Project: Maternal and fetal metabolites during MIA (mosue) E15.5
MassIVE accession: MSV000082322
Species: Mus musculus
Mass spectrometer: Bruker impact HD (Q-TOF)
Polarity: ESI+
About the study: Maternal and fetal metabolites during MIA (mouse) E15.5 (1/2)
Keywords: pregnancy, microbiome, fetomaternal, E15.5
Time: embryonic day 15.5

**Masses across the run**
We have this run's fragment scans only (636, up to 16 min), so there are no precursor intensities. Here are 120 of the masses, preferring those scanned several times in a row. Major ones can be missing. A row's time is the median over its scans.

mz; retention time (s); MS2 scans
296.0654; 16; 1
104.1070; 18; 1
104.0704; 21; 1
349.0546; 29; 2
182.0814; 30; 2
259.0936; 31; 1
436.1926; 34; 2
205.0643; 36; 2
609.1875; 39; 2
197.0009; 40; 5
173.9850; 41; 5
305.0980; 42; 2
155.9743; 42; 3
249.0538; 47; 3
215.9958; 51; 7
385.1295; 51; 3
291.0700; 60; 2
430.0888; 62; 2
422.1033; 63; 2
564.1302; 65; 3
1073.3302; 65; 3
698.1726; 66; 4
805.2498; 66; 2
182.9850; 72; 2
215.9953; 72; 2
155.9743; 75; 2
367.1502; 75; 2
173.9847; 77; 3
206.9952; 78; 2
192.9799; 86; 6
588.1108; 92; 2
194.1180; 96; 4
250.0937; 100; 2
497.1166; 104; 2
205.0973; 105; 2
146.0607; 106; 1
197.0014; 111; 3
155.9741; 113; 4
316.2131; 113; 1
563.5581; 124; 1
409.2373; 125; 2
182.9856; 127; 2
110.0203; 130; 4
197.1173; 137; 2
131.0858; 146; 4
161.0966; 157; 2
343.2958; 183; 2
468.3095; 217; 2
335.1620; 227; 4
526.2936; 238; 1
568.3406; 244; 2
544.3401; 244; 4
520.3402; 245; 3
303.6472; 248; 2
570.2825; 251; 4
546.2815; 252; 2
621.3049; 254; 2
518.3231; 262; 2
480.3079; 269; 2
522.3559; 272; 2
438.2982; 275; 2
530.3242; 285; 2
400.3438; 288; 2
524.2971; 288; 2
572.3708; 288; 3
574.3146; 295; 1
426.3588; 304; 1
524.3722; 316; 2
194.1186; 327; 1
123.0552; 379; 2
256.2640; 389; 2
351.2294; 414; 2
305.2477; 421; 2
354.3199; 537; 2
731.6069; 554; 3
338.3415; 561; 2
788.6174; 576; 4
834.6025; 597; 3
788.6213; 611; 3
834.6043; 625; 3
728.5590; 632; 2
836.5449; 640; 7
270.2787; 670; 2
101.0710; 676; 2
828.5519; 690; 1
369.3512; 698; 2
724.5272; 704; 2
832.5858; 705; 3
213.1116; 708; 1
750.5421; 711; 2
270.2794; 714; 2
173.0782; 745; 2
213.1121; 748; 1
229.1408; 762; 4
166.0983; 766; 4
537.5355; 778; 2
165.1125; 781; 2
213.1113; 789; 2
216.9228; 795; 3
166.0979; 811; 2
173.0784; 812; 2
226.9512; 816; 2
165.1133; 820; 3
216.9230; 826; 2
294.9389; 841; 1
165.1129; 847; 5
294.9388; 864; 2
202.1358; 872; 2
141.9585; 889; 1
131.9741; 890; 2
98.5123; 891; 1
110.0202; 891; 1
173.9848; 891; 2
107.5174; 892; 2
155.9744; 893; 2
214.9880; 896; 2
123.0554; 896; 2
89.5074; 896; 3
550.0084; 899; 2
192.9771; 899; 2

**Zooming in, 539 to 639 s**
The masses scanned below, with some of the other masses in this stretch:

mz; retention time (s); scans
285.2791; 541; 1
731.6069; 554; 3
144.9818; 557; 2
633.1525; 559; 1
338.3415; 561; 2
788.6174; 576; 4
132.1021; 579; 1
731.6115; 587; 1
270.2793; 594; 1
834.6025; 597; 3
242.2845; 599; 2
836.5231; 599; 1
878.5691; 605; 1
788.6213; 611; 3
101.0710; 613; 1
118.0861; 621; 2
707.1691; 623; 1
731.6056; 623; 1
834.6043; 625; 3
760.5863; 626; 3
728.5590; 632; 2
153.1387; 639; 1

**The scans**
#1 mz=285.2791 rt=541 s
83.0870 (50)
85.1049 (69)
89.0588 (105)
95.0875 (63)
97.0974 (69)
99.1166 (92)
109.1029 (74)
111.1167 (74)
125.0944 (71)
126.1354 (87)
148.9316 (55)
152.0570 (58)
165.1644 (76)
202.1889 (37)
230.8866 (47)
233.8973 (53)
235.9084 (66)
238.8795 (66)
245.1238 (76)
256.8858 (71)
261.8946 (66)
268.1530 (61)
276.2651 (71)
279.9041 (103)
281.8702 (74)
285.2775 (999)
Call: Ion C18H37O2+, likely [M+H]+ of C18H36O2; structure open.

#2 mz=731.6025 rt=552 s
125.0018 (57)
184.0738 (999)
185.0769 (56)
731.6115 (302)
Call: Level 3: SM 36:1;O2 | C41H83N2O6P | [M+H]+.
Fragment ions: m/z 731.6115 precursor | m/z 184.0738 C5H15NO4P+

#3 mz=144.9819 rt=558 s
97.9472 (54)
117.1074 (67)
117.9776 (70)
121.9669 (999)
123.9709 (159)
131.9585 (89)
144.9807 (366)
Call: Likely inorganic or metal-containing ion. Confidence 0.80.

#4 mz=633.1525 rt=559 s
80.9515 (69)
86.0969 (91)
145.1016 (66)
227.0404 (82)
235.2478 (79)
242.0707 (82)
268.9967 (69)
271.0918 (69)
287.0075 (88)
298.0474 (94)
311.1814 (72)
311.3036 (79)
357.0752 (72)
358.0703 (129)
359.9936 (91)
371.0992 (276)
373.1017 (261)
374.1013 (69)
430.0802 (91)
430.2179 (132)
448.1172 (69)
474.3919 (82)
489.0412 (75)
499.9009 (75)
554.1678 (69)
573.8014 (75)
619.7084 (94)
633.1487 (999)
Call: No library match. No confident formula. Fragments with one fitting formula: 145.1016 C11H13+, 86.0969 C5H12N+.

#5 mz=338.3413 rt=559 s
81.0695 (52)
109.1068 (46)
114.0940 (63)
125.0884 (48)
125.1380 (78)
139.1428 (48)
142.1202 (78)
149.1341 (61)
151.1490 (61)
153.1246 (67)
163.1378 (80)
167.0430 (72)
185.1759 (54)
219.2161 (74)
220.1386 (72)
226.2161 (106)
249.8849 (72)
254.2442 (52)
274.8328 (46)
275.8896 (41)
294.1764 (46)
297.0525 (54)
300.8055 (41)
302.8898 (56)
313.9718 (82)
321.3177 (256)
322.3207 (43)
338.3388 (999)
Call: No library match. No confident formula. Fragments with one fitting formula: 151.1490 C11H19+, 81.0695 C6H9+.

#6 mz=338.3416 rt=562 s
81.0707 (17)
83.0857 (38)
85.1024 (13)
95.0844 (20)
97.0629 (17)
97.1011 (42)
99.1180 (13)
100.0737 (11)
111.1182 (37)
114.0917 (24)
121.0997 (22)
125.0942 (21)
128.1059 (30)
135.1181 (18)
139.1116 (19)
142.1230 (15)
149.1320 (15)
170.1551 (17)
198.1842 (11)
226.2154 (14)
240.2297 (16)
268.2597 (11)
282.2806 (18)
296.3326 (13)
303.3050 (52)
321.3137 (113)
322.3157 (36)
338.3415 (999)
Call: Ion C22H44NO+, likely [M+H]+ of C22H43NO; structure open. Confidence 0.96.
Fragment ions: m/z 338.3415 precursor | m/z 321.3137 C22H41O+ | m/z 303.3050 C22H39+ | m/z 296.3326 C20H42N+ | m/z 282.2806 C18H36NO+ | m/z 226.2154 C14H28NO+ | m/z 198.1842 C12H24NO+ | m/z 170.1551 C10H20NO+ | m/z 149.1320 C11H17+ | m/z 142.1230 C8H16NO+ | m/z 139.1116 C9H15O+ | m/z 114.0917 C6H12NO+ | m/z 99.1180 C7H15+ | m/z 97.1011 C7H13+ | m/z 83.0857 C6H11+ | m/z 81.0707 C6H9+

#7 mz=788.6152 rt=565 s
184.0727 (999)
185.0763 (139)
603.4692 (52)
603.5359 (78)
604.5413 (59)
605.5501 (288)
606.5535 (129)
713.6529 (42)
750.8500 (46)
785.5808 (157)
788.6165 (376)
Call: PC 36:1, C44H86NO8P, [M+H]+; phosphatidylcholine by its class-specific fragments.
Fragment ions: m/z 788.6165 precursor | m/z 605.5501 C39H73O4+ | m/z 604.5413 C35H75NO4P+ | m/z 603.5359 C39H71O4+ | m/z 184.0727 C5H15NO4P+

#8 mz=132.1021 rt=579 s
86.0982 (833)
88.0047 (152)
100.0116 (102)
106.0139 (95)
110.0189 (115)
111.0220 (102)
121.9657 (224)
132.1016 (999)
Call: Ion formula probably C6H14NO2+. This scan alone may not settle the call.

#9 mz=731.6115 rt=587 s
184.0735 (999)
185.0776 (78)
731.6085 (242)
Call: Ion formula C41H84N2O6P+; adduct and structure open. Confidence 1.00. Likely class: Sphingolipids.
Fragment ions: m/z 731.6085 precursor | m/z 184.0735 C5H15NO4P+

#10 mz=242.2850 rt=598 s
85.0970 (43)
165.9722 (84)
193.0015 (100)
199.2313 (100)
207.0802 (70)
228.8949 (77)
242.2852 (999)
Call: Ion formula probably C16H36N+.

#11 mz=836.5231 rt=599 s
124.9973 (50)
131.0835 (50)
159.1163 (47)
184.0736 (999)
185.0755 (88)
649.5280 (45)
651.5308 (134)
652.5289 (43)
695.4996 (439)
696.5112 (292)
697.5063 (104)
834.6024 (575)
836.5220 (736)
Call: Ion formula probably C49H75NO8P+. Confidence 0.59.
Fragment ions: m/z 836.5220 precursor | m/z 696.5112 C43H71NO4P+ | m/z 652.5289 C42H70NO4+ | m/z 184.0736 C5H15NO4P+ | m/z 159.1163 C12H15+

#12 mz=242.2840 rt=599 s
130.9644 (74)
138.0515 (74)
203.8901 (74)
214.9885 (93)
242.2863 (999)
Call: Ion formula C16H36N+; adduct and structure open.

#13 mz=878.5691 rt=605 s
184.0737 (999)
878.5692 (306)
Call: Fragments are those of a phosphatidylcholine. Mass fits PC 44:12, C52H80NO8P, as [M+H]+. Only the total of carbons and double bonds is known.
Fragment ions: m/z 184.0737 C5H15NO4P+

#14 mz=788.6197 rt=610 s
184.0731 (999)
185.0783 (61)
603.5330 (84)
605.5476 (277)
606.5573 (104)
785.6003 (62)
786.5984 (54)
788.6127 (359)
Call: Ion C44H87NO8P+, likely [M+H]+ of C44H86NO8P; structure open. Confidence 0.93.
Fragment ions: m/z 788.6127 precursor | m/z 605.5476 C39H73O4+ | m/z 603.5330 C39H71O4+ | m/z 184.0731 C5H15NO4P+

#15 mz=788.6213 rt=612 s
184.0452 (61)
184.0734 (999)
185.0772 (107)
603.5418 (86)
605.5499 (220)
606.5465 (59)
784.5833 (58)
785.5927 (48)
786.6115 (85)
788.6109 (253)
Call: Ion C44H87NO8P+, likely [M+H]+ of C44H86NO8P; structure open. Confidence 0.93.
Fragment ions: m/z 788.6109 precursor | m/z 606.5465 C38H72NO4+ | m/z 605.5499 C39H73O4+ | m/z 184.0734 C5H15NO4P+

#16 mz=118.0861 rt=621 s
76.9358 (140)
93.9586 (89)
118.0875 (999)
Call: Ion formula probably C5H12NO2+.

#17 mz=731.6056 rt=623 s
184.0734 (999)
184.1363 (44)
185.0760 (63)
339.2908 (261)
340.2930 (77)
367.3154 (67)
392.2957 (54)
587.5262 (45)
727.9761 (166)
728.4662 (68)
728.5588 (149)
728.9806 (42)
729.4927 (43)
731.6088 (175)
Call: SM 36:1;O2, C41H83N2O6P, [M+H]+; sphingomyelin by its class-specific fragments.
Fragment ions: m/z 731.6088 precursor | m/z 392.2957 C27H38NO+ | m/z 184.0734 C5H15NO4P+

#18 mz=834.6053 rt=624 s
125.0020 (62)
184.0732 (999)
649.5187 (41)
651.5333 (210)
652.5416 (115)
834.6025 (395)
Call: [M+H]+ of PC 40:6, C48H84NO8P. Confidence 0.93.
Fragment ions: m/z 834.6025 precursor | m/z 184.0732 C5H15NO4P+

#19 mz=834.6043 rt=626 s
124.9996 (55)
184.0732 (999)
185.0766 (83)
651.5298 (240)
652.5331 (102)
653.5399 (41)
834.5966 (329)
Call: Lipid: PC 40:6 (C48H84NO8P, [M+H]+). Sum composition; the individual chains are not resolved.
Fragment ions: m/z 834.5966 precursor | m/z 184.0732 C5H15NO4P+ | m/z 124.9996 C2H6O4P+

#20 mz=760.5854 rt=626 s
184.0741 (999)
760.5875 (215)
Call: PC 34:1, C42H82NO8P, [M+H]+; phosphatidylcholine by its class-specific fragments.
Fragment ions: m/z 760.5875 precursor | m/z 184.0741 C5H15NO4P+

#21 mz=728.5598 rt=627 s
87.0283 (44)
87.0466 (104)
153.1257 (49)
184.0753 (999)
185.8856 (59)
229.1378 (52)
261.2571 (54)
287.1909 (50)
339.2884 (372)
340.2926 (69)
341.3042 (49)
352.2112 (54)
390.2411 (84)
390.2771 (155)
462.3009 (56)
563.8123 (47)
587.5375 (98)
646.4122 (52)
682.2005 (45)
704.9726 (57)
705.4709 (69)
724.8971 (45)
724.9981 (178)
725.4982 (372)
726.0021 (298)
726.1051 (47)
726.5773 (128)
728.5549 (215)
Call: Ion formula probably C41H79NO7P+. Confidence 0.58. Likely class: Glycerophospholipids.
Fragment ions: m/z 728.5549 precursor | m/z 587.5375 C39H71O3+ | m/z 462.3009 C23H45NO6P+ | m/z 341.3042 C21H41O3+ | m/z 339.2884 C21H39O3+ | m/z 261.2571 C19H33+ | m/z 184.0753 C12H10NO+

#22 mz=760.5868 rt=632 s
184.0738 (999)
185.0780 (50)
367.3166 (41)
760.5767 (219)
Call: Level 3: PC 34:1 | C42H82NO8P | [M+H]+.
Fragment ions: m/z 760.5767 precursor | m/z 184.0738 C5H15NO4P+

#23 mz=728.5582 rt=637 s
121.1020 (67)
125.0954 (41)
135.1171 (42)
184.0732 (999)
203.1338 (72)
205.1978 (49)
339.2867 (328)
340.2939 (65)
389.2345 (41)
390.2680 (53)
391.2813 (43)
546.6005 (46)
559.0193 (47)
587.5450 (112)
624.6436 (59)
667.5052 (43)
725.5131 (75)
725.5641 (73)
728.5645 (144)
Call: Ion formula probably C41H79NO7P+. Confidence 0.75.
Fragment ions: m/z 728.5645 precursor | m/z 667.5052 C39H72O6P+ | m/z 546.6005 C38H76N+ | m/z 184.0732 C5H15NO4P+ | m/z 135.1171 C10H15+ | m/z 125.0954 C8H13O+ | m/z 121.1020 C9H13+

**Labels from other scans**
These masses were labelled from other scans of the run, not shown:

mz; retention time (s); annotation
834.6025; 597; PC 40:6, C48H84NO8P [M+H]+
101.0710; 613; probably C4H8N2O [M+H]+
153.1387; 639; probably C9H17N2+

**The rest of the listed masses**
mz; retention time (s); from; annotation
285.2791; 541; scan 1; probably C18H36O2 [M+H]+
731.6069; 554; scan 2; SM 36:1;O2, C41H83N2O6P [M+H]+
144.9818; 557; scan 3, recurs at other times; probably an inorganic or metal-containing ion (perhaps background, or a peak's tail)
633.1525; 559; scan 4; no label
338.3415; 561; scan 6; probably C22H43NO [M+H]+
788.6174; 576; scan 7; PC 36:1, C44H86NO8P [M+H]+
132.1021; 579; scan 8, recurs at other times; tentatively C6H14NO2+ (perhaps background, or a peak's tail)
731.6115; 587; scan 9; C41H84N2O6P+
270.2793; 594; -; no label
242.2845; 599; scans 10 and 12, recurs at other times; tentatively C16H36N+ (perhaps background, or a peak's tail)
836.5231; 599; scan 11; tentatively C49H75NO8P+
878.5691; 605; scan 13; PC 44:12, C52H80NO8P [M+H]+
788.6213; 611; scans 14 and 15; probably C44H86NO8P [M+H]+
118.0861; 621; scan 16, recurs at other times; tentatively C5H12NO2+ (perhaps background, or a peak's tail)
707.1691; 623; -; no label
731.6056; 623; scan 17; SM 36:1;O2, C41H83N2O6P [M+H]+
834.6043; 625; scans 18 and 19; PC 40:6, C48H84NO8P [M+H]+
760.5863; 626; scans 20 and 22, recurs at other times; PC 34:1, C42H82NO8P [M+H]+ (perhaps background, or a peak's tail)
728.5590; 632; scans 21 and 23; tentatively C41H79NO7P+